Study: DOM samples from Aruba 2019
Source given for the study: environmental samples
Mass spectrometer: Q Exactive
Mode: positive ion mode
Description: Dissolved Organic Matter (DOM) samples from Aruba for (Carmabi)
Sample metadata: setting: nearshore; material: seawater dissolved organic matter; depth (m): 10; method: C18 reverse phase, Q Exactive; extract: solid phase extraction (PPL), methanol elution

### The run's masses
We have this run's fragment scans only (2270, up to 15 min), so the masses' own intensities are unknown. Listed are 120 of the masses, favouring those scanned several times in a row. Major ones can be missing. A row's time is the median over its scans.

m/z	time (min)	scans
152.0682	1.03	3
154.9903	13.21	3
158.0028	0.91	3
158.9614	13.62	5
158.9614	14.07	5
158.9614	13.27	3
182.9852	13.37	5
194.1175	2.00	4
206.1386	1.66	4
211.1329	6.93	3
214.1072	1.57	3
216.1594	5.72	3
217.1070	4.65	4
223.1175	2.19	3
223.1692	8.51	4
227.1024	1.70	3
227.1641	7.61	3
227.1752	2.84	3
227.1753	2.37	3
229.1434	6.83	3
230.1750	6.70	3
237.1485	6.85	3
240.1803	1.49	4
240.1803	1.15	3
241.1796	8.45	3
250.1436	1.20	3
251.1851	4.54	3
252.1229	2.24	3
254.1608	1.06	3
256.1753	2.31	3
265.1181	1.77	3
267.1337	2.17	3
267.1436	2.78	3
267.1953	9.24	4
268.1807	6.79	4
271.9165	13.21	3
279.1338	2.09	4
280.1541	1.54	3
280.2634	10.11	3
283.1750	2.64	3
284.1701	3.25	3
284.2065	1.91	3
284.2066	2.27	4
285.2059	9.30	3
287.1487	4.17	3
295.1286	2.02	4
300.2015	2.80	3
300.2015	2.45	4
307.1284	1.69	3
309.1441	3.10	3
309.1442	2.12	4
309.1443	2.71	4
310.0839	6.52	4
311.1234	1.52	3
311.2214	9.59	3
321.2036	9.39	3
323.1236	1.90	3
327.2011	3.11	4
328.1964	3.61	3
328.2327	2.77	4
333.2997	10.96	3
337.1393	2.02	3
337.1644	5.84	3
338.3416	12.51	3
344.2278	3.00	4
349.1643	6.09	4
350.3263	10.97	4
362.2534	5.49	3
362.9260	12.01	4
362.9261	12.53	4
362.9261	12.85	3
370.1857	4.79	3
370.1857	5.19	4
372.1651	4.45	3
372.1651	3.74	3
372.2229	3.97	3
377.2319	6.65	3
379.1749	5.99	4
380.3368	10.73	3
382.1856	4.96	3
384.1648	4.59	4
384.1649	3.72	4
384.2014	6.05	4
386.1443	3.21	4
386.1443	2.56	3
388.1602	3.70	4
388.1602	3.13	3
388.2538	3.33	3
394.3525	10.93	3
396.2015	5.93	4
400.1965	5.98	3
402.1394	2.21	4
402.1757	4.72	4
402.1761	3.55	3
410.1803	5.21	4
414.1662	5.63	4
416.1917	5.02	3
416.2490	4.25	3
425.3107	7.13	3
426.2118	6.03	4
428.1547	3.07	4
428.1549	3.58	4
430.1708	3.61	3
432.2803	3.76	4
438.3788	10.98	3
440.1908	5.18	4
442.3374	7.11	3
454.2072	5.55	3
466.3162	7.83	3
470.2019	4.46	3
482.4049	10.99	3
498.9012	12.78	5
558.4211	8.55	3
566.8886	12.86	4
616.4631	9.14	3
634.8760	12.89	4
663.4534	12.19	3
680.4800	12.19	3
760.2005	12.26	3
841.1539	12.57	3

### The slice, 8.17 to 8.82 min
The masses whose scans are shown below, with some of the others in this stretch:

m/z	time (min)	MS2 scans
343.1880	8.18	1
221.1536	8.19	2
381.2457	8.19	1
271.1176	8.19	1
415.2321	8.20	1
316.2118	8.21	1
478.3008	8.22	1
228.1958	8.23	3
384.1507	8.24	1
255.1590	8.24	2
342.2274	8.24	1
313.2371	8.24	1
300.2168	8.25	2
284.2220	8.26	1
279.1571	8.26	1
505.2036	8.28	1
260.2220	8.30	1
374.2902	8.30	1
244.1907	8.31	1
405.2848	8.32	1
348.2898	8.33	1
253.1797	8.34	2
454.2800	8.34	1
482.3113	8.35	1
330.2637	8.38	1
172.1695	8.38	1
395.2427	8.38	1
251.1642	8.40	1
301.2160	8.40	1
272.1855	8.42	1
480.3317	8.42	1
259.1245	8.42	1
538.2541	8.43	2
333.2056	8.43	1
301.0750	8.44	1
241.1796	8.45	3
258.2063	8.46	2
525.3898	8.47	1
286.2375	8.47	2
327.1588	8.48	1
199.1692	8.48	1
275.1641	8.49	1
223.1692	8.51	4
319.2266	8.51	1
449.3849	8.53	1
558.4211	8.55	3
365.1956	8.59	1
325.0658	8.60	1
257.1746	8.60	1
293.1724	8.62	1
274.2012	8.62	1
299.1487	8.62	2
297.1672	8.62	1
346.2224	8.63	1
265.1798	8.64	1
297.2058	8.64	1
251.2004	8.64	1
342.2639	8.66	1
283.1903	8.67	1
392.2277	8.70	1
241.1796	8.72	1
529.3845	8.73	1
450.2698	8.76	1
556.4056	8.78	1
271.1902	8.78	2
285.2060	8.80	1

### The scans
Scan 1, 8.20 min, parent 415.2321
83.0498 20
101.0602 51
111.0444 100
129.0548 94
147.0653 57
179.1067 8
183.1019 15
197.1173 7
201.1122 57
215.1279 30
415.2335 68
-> Ion C21H35O8+, likely [M+H]+ of C21H34O8; structure open.
Peak formulas, by exact mass: 415.2335 = C21H35O8+ precursor | 215.1279 = C11H19O4+ | 201.1122 = C10H17O4+ | 197.1173 = C11H17O3+ | 183.1019 = C10H15O3+ | 179.1067 = C11H15O2+ | 147.0653 = C6H11O4+ | 129.0548 = C6H9O3+ | 111.0444 = C6H7O2+ | 101.0602 = C5H9O2+ | 83.0498 = C5H7O+

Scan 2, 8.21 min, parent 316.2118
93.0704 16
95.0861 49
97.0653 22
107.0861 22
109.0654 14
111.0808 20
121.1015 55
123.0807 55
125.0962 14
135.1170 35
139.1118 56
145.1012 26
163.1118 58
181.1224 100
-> Ion C16H30NO5+, likely [M+NH4]+ of C16H26O5; structure open.
Peak formulas, by exact mass: 181.1224 = C11H17O2+ | 163.1118 = C11H15O+ | 145.1012 = C11H13+ | 139.1118 = C9H15O+ | 135.1170 = C10H15+ | 125.0962 = C8H13O+ | 123.0807 = C8H11O+ | 121.1015 = C9H13+ | 111.0808 = C7H11O+ | 109.0654 = C7H9O+ | 107.0861 = C8H11+ | 97.0653 = C6H9O+ | 95.0861 = C7H11+ | 93.0704 = C7H9+

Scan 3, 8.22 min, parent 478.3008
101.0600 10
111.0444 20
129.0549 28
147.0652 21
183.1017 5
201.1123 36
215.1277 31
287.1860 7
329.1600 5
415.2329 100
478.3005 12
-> Ion C23H44NO9+, likely [M+NH4]+ of C23H40O9; structure open.
Peak formulas, by exact mass: 478.3005 = C23H44NO9+ precursor | 415.2329 = C21H35O8+ | 287.1860 = C15H27O5+ | 215.1277 = C11H19O4+ | 201.1123 = C10H17O4+ | 183.1017 = C10H15O3+ | 147.0652 = C6H11O4+ | 129.0549 = C6H9O3+ | 111.0444 = C6H7O2+ | 101.0600 = C5H9O2+

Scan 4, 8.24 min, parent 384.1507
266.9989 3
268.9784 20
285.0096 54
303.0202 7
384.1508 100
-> Reads as siloxane background ion.

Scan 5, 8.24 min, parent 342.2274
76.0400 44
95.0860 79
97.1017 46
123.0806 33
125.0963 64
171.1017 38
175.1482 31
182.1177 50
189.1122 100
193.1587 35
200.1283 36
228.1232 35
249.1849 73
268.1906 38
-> A weak lead: FA 16:2;O2 amide of glycine, C18H31NO5, [M+H]+.
Peak formulas, by exact mass: 268.1906 = C15H26NO3+ (loss of C3H6O2) | 249.1849 = C16H25O2+ (loss of C2H7NO3) | 228.1232 = C11H18NO4+ | 200.1283 = C10H18NO3+ | 193.1587 = C13H21O+ | 189.1122 = C9H17O4+ | 182.1177 = C10H16NO2+ | 175.1482 = C13H19+ | 171.1017 = C9H15O3+ | 125.0963 = C8H13O+ | 123.0806 = C8H11O+ | 97.1017 = C7H13+ | 95.0860 = C7H11+ | 76.0400 = C2H6NO2+

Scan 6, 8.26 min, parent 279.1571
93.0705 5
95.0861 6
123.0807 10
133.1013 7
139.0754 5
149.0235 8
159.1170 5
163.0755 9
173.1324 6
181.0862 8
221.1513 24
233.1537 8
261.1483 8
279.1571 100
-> Best ion formula, uncertain: C14H24NaO4+. A better scan would help confirm this.
Peak formulas, by exact mass: 279.1571 = C14H24NaO4+ precursor | 221.1513 = C12H22NaO2+ (loss of C2H2O2) | 181.0862 = C10H13O3+ | 173.1324 = C13H17+ | 159.1170 = C12H15+ | 139.0754 = C8H11O2+ | 133.1013 = C10H13+ | 123.0807 = C8H11O+ | 95.0861 = C7H11+ | 93.0705 = C7H9+

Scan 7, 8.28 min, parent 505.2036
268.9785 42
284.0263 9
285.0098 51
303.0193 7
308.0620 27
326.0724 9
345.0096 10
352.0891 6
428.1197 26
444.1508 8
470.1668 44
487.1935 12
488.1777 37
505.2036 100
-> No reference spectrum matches. Tentative formulas, best first: C21H33N2O12+ 0.36. Losses from the precursor: NH3 to 488.1777, H2O to 487.1935, H2O + NH3 to 470.1668.

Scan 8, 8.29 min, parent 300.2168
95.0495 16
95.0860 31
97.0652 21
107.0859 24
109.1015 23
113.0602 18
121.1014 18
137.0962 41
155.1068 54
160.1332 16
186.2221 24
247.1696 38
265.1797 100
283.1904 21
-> Composition C16H30NO4+; not identified further.
Peak formulas, by exact mass: 283.1904 = C16H27O4+ (loss of NH3) | 265.1797 = C16H25O3+ (loss of H2O + NH3) | 247.1696 = C16H23O2+ (loss of 2 H2O + NH3) | 186.2221 = C12H28N+ | 160.1332 = C8H18NO2+ | 155.1068 = C9H15O2+ | 137.0962 = C9H13O+ | 121.1014 = C9H13+ | 113.0602 = C6H9O2+ | 109.1015 = C8H13+ | 107.0859 = C8H11+ | 97.0652 = C6H9O+ | 95.0860 = C7H11+ | 95.0495 = C6H7O+

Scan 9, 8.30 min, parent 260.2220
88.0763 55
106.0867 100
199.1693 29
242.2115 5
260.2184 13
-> [M+H]+ of C14H29NO3, probably N,N-bis(2-hydroxyethyl)decanamide, CCCCCCCCCC(=O)N(CCO)CCO. Class: Fatty Acyls.
Peak formulas, by exact mass: 242.2115 = C14H28NO2+ (loss of H2O) | 199.1693 = C12H23O2+ (loss of C2H7NO) | 106.0867 = C4H12NO2+ from *N(CCO)CCO | 88.0763 = C4H10NO+
Candidates for C14H29NO3 [M+H]+, with the chance of each: N,N-bis(2-hydroxyethyl)decanamide, CCCCCCCCCC(=O)N(CCO)CCO: 0.77 | none of these: 0.23

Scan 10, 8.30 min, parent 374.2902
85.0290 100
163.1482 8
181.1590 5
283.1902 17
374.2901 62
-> Level 3: CAR 13:0;O | C20H39NO5 | [M+H]+.
Peak formulas, by exact mass: 374.2901 = C20H40NO5+ precursor | 181.1590 = C12H21O+ | 163.1482 = C12H19+ | 85.0290 = C4H5O2+

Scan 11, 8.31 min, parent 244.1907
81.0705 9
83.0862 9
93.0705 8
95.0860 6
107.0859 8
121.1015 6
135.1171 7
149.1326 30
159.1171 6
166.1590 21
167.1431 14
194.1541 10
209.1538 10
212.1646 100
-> Ion C13H26NO3+, likely [M+H]+ of C13H25NO3; structure open.
Peak formulas, by exact mass: 212.1646 = C12H22NO2+ (loss of CH4O) | 209.1538 = C13H21O2+ (loss of H2O + NH3) | 194.1541 = C12H20NO+ | 167.1431 = C11H19O+ (loss of C2H7NO2) | 166.1590 = C11H20N+ (loss of C2H6O3) | 159.1171 = C12H15+ | 149.1326 = C11H17+ | 135.1171 = C10H15+ | 121.1015 = C9H13+ | 107.0859 = C8H11+ | 95.0860 = C7H11+ | 93.0705 = C7H9+ | 83.0862 = C6H11+ | 81.0705 = C6H9+

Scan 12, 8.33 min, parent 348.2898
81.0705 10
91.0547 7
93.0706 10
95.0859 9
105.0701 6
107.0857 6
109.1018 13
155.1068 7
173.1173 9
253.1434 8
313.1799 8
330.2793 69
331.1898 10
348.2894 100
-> Composition C22H38NO2+; not identified further.
Peak formulas, by exact mass: 348.2894 = C22H38NO2+ precursor | 330.2793 = C22H36NO+ (loss of H2O) | 155.1068 = C9H15O2+ | 109.1018 = C8H13+ | 107.0857 = C8H11+ | 105.0701 = C8H9+ | 95.0859 = C7H11+ | 93.0706 = C7H9+ | 91.0547 = C7H7+ | 81.0705 = C6H9+

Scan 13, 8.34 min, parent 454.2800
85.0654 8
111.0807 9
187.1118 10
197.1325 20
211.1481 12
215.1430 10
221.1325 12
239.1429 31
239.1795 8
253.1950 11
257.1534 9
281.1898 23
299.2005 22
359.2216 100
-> Ion C24H40NO7+, likely [M+NH4]+ of C24H36O7; structure open.
Peak formulas, by exact mass: 359.2216 = C22H31O4+ | 239.1795 = C18H23+ | 239.1429 = C17H19O+ | 221.1325 = C17H17+ | 215.1430 = C15H19O+ | 211.1481 = C16H19+ | 197.1325 = C15H17+ | 187.1118 = C13H15O+ | 111.0807 = C7H11O+ | 85.0654 = C5H9O+

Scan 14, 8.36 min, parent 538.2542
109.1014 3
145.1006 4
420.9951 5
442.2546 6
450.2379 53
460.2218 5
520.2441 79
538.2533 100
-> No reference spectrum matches. Tentative formulas, best first: C25H42NNaO8P+ 0.52; C29H36N3O7+ 0.41. If right, neutral C25H42NO8P, [M+Na]+. Under C25H42NNaO8P+: peaks explained: 520.2441 C25H40NNaO7P+, 450.2379 C22H38NNaO5P+, 145.1006 C11H13+, 109.1014 C8H13+. Losses from the precursor: H2O to 520.2441.

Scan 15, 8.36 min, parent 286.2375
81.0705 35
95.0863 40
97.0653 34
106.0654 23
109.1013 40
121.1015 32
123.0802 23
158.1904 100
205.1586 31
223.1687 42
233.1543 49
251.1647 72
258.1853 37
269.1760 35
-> Best ion formula, uncertain: C16H32NO3+.
Peak formulas, by exact mass: 223.1687 = C14H23O2+ | 205.1586 = C14H21O+ | 158.1904 = C10H24N+ | 123.0802 = C8H11O+ | 121.1015 = C9H13+ | 109.1013 = C8H13+ | 106.0654 = C7H8N+ | 97.0653 = C6H9O+ | 95.0863 = C7H11+ | 81.0705 = C6H9+

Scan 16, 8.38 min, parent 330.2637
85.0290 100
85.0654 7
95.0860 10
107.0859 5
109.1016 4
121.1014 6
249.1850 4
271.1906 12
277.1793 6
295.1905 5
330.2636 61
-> [M+H]+ of CAR 11:0, C18H35NO4 (rule-based lipid annotation). Branching and the place of the chain on the backbone are not determined.
Peak formulas, by exact mass: 330.2636 = C18H36NO4+ precursor | 271.1906 = C15H27O4+ (loss of C3H9N) | 249.1850 = C16H25O2+ | 121.1014 = C9H13+ | 109.1016 = C8H13+ | 107.0859 = C8H11+ | 95.0860 = C7H11+ | 85.0654 = C5H9O+ | 85.0290 = C4H5O2+

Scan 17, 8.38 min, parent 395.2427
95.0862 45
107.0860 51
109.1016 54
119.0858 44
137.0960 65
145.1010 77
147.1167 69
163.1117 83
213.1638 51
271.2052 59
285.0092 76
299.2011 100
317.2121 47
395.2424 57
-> Ion C22H35O6+, likely [M+H]+ of C22H34O6; structure open.
Peak formulas, by exact mass: 395.2424 = C22H35O6+ precursor | 317.2121 = C20H29O3+ (loss of C2H6O3) | 299.2011 = C20H27O2+ | 271.2052 = C19H27O+ | 213.1638 = C16H21+ | 163.1117 = C11H15O+ | 147.1167 = C11H15+ | 145.1010 = C11H13+ | 137.0960 = C9H13O+ | 119.0858 = C9H11+ | 109.1016 = C8H13+ | 107.0860 = C8H11+ | 95.0862 = C7H11+

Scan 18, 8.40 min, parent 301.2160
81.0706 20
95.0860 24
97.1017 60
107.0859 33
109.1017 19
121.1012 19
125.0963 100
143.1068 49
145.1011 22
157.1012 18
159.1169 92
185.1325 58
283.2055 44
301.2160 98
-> Composition C20H29O2+; not identified further.
Peak formulas, by exact mass: 301.2160 = C20H29O2+ precursor | 283.2055 = C20H27O+ (loss of H2O) | 185.1325 = C14H17+ | 159.1169 = C12H15+ | 157.1012 = C12H13+ | 145.1011 = C11H13+ | 143.1068 = C8H15O2+ | 125.0963 = C8H13O+ | 121.1012 = C9H13+ | 109.1017 = C8H13+ | 107.0859 = C8H11+ | 97.1017 = C7H13+ | 95.0860 = C7H11+ | 81.0706 = C6H9+

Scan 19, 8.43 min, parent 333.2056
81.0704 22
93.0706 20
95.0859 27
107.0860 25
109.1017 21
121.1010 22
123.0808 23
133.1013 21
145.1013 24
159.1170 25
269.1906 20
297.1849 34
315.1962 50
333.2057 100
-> Composition C20H29O4+; not identified further.
Peak formulas, by exact mass: 333.2057 = C20H29O4+ precursor | 315.1962 = C20H27O3+ (loss of H2O) | 297.1849 = C20H25O2+ (loss of 2 H2O) | 269.1906 = C19H25O+ (loss of CH2O2 + H2O) | 159.1170 = C12H15+ | 145.1013 = C11H13+ | 133.1013 = C10H13+ | 123.0808 = C8H11O+ | 121.1010 = C9H13+ | 109.1017 = C8H13+ | 107.0860 = C8H11+ | 95.0859 = C7H11+ | 93.0706 = C7H9+ | 81.0704 = C6H9+

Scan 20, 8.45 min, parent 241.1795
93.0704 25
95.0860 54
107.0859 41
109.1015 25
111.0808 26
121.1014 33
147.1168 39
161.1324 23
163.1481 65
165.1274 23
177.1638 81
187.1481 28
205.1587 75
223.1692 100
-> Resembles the [M+H-H2O]+ spectrum of 5,9-dimethyltetracyclo[11.2.1.0,.0,]hexadecane-5,14-dicarboxylic acid (CC1(C(=O)O)CCCC2(C)C3CCC4CC3(CCC12)CC4C(=O)O, m/z 317.2111); the precursor differs by -C6H4. (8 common, 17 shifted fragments) Ion formula C14H25O3+. The link is tentative.
Peak formulas, by exact mass: 223.1692 = C14H23O2+ (loss of H2O) | 205.1587 = C14H21O+ (loss of 2 H2O) | 187.1481 = C14H19+ (loss of 3 H2O) | 177.1638 = C13H21+ (loss of CH2O2 + H2O) | 165.1274 = C11H17O+ (loss of C3H8O2) | 163.1481 = C12H19+ (loss of C2H6O3) | 161.1324 = C12H17+ | 147.1168 = C11H15+ | 121.1014 = C9H13+ | 111.0808 = C7H11O+ | 109.1015 = C8H13+ | 107.0859 = C8H11+ | 95.0860 = C7H11+ | 93.0704 = C7H9+

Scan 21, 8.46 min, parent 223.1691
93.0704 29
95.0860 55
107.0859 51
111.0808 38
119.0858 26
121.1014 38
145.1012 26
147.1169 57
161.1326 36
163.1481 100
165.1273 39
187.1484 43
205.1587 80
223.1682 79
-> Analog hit: 5-hydroxyculmorin | CC1(C)C(O)CCC2(C)C3C(O)CC2(C)C(O)C31 | [M+H-H2O]+ | delta -14.0157 | -CH2. (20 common, 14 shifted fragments) Ion formula C14H23O2+. The formula is firmer than the structure.
Peak formulas, by exact mass: 223.1682 = C14H23O2+ precursor | 205.1587 = C14H21O+ (loss of H2O) | 187.1484 = C14H19+ (loss of 2 H2O) | 163.1481 = C12H19+ (loss of C2H4O2) | 161.1326 = C12H17+ (loss of C2H6O2) | 147.1169 = C11H15+ (loss of C3H8O2) | 145.1012 = C11H13+ | 121.1014 = C9H13+ | 119.0858 = C9H11+ | 111.0808 = C7H11O+ | 107.0859 = C8H11+ | 95.0860 = C7H11+ | 93.0704 = C7H9+

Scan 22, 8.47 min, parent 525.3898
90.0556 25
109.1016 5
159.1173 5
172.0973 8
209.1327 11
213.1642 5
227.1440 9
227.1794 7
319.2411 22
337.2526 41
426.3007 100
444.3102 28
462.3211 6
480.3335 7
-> Ion C29H53N2O6+, likely [M+NH4]+ of C29H49NO6; structure open.
Peak formulas, by exact mass: 480.3335 = C27H46NO6+ (loss of C2H7N) | 462.3211 = C27H44NO5+ | 426.3007 = C27H40NO3+ | 227.1794 = C17H23+ | 227.1440 = C16H19O+ | 213.1642 = C16H21+ | 209.1327 = C16H17+ | 172.0973 = C8H14NO3+ | 159.1173 = C12H15+ | 109.1016 = C8H13+ | 90.0556 = C3H8NO2+

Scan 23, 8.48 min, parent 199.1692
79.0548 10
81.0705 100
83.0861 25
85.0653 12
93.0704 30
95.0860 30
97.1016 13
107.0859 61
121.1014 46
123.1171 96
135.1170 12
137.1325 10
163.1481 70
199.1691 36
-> Composition C12H23O2+; not identified further.
Peak formulas, by exact mass: 199.1691 = C12H23O2+ precursor | 163.1481 = C12H19+ (loss of 2 H2O) | 137.1325 = C10H17+ (loss of C2H6O2) | 135.1170 = C10H15+ | 123.1171 = C9H15+ (loss of C3H8O2) | 121.1014 = C9H13+ | 107.0859 = C8H11+ | 97.1016 = C7H13+ | 95.0860 = C7H11+ | 93.0704 = C7H9+ | 85.0653 = C5H9O+ | 83.0861 = C6H11+ | 81.0705 = C6H9+ | 79.0548 = C6H7+

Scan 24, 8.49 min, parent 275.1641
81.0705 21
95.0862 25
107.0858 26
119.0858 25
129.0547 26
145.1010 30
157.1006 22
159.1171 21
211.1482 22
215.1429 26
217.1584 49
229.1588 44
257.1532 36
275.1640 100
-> Composition C17H23O3+; not identified further.
Peak formulas, by exact mass: 275.1640 = C17H23O3+ precursor | 257.1532 = C17H21O2+ (loss of H2O) | 229.1588 = C16H21O+ (loss of CH2O2) | 217.1584 = C15H21O+ (loss of C2H2O2) | 215.1429 = C15H19O+ (loss of C2H4O2) | 211.1482 = C16H19+ (loss of CH2O2 + H2O) | 159.1171 = C12H15+ | 157.1006 = C12H13+ | 145.1010 = C11H13+ | 129.0547 = C6H9O3+ | 119.0858 = C9H11+ | 107.0858 = C8H11+ | 95.0862 = C7H11+ | 81.0705 = C6H9+

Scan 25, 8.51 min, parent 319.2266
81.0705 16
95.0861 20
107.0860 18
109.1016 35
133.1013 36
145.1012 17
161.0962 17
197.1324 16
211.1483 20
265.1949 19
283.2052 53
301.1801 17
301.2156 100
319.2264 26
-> Composition C20H31O3+; not identified further.
Peak formulas, by exact mass: 319.2264 = C20H31O3+ precursor | 283.2052 = C20H27O+ (loss of 2 H2O) | 265.1949 = C20H25+ (loss of 3 H2O) | 161.0962 = C11H13O+ | 145.1012 = C11H13+ | 133.1013 = C10H13+ | 109.1016 = C8H13+ | 107.0860 = C8H11+ | 95.0861 = C7H11+ | 81.0705 = C6H9+

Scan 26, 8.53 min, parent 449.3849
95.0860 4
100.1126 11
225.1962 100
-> Composition C26H49N4O2+; not identified further.
Peak formulas, by exact mass: 225.1962 = C13H25N2O+ | 100.1126 = C6H14N+ | 95.0860 = C7H11+

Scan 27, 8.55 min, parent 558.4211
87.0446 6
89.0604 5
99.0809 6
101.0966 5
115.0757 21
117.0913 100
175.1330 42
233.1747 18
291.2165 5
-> Tentatively PPG (9), CC(O)COC(C)COC(C)COC(C)COC(C)COC(C)COC(C)COC(C)COC(C)CO (C27H56O10, [M+NH4]+). Class: Organooxygen compounds.
Peak formulas, by exact mass: 291.2165 = C15H31O5+ | 233.1747 = C12H25O4+ | 175.1330 = C9H19O3+ | 117.0913 = C6H13O2+ | 115.0757 = C6H11O2+ | 101.0966 = C6H13O+ | 99.0809 = C6H11O+ | 89.0604 = C4H9O2+ | 87.0446 = C4H7O2+
Candidates for C27H56O10 [M+NH4]+, with the chance of each: PPG (9), CC(O)COC(C)COC(C)COC(C)COC(C)COC(C)COC(C)COC(C)COC(C)CO: 0.67 | none of these: 0.33

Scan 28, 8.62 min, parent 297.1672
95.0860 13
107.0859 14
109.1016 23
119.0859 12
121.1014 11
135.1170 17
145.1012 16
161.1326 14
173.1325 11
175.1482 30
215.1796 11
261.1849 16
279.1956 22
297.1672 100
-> Ion C14H26NaO5+, likely [M+Na]+ of C14H26O5; structure open. This ion alone may not settle the call.
Peak formulas, by exact mass: 297.1672 = C14H26NaO5+ precursor | 175.1482 = C13H19+ | 173.1325 = C13H17+ | 161.1326 = C12H17+ | 145.1012 = C11H13+ | 135.1170 = C10H15+ | 121.1014 = C9H13+ | 119.0859 = C9H11+ | 109.1016 = C8H13+ | 107.0859 = C8H11+ | 95.0860 = C7H11+

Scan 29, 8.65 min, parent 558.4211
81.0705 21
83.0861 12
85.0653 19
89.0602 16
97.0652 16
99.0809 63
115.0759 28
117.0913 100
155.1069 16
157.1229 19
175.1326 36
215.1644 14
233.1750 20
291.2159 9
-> Tentatively PPG (9), CC(O)COC(C)COC(C)COC(C)COC(C)COC(C)COC(C)COC(C)COC(C)CO or a related isomer (C27H56O10, [M+NH4]+).
Peak formulas, by exact mass: 233.1750 = C12H25O4+ | 215.1644 = C12H23O3+ | 175.1326 = C9H19O3+ | 157.1229 = C9H17O2+ | 155.1069 = C9H15O2+ | 117.0913 = C6H13O2+ | 115.0759 = C6H11O2+ | 99.0809 = C6H11O+ | 97.0652 = C6H9O+ | 89.0602 = C4H9O2+ | 85.0653 = C5H9O+ | 83.0861 = C6H11+ | 81.0705 = C6H9+
Candidates for C27H56O10 [M+NH4]+, with the chance of each: PPG (9), CC(O)COC(C)COC(C)COC(C)COC(C)COC(C)COC(C)COC(C)COC(C)CO: 0.17 | none of these: 0.83

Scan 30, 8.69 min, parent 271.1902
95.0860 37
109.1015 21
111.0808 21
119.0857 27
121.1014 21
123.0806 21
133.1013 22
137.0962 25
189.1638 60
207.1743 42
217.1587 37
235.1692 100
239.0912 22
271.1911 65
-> Ion C15H27O4+, likely [M+H]+ of C15H26O4; structure open.
Peak formulas, by exact mass: 271.1911 = C15H27O4+ precursor | 235.1692 = C15H23O2+ (loss of 2 H2O) | 217.1587 = C15H21O+ (loss of 3 H2O) | 207.1743 = C14H23O+ (loss of CH2O2 + H2O) | 189.1638 = C14H21+ | 137.0962 = C9H13O+ | 133.1013 = C10H13+ | 123.0806 = C8H11O+ | 121.1014 = C9H13+ | 119.0857 = C9H11+ | 111.0808 = C7H11O+ | 109.1015 = C8H13+ | 95.0860 = C7H11+

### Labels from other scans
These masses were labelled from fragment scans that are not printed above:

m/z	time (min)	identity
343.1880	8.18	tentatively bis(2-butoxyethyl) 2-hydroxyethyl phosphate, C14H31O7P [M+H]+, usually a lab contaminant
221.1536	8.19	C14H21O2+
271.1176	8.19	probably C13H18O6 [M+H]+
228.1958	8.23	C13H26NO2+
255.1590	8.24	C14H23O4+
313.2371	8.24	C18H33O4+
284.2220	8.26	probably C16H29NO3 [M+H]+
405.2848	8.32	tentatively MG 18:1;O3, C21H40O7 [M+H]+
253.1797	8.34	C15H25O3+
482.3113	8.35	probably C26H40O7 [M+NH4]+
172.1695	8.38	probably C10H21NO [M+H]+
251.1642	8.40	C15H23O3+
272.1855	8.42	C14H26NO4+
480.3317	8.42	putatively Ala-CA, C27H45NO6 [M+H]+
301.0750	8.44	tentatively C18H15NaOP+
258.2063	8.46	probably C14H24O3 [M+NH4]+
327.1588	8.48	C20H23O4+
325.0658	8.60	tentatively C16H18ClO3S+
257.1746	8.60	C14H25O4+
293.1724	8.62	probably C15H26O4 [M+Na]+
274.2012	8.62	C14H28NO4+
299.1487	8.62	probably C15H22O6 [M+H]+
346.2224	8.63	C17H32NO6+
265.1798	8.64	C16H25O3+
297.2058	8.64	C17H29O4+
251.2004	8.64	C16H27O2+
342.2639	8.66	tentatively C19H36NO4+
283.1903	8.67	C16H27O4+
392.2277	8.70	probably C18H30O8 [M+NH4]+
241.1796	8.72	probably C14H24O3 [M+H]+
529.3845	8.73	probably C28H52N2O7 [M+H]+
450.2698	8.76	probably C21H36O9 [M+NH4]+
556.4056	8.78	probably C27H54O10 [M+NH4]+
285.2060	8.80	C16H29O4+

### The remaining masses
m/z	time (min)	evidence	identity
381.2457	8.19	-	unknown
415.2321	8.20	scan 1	probably C21H34O8 [M+H]+
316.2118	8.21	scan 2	probably C16H26O5 [M+NH4]+
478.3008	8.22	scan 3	probably C23H40O9 [M+NH4]+
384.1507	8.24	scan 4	probably a siloxane background ion
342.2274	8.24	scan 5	tentatively FA 16:2;O2 amide of glycine, C18H31NO5 [M+H]+
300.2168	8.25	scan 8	C16H30NO4+
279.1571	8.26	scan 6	tentatively C14H24NaO4+
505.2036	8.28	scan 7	unknown
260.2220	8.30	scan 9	likely N,N-bis(2-hydroxyethyl)decanamide, C14H29NO3 [M+H]+, usually a lab contaminant
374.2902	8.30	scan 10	CAR 13:0;O, C20H39NO5 [M+H]+
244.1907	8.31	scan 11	probably C13H25NO3 [M+H]+
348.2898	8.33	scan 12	C22H38NO2+
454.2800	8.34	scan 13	probably C24H36O7 [M+NH4]+
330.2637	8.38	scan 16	CAR 11:0, C18H35NO4 [M+H]+
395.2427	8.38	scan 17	probably C22H34O6 [M+H]+
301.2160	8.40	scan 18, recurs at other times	C20H29O2+ (perhaps background, or a peak's tail)
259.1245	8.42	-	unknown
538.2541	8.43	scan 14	unknown
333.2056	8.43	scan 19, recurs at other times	C20H29O4+ (perhaps background, or a peak's tail)
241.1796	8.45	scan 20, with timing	probably [M+H]+ of the molecule that gives 258.2063 (C14H24O3)
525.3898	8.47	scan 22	probably C29H49NO6 [M+NH4]+
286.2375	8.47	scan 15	tentatively C16H32NO3+
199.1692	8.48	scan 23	C12H23O2+
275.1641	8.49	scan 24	C17H23O3+
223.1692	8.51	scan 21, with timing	probably [M+H-H2O]+ of the molecule that gives 258.2063 (C14H24O3)
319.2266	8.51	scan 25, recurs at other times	C20H31O3+ (perhaps background, or a peak's tail)
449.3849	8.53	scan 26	C26H49N4O2+
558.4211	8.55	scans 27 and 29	tentatively PPG (9), C27H56O10 [M+NH4]+, usually a lab contaminant
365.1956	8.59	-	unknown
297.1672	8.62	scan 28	probably C14H26O5 [M+Na]+
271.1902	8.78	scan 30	probably C15H26O4 [M+H]+

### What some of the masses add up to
- At 8.46 min, 3 masses probably come from one molecule, C14H24O3: 258.2063 [M+NH4]+, 241.1796 [M+H]+ and 223.1692 [M+H-H2O]+.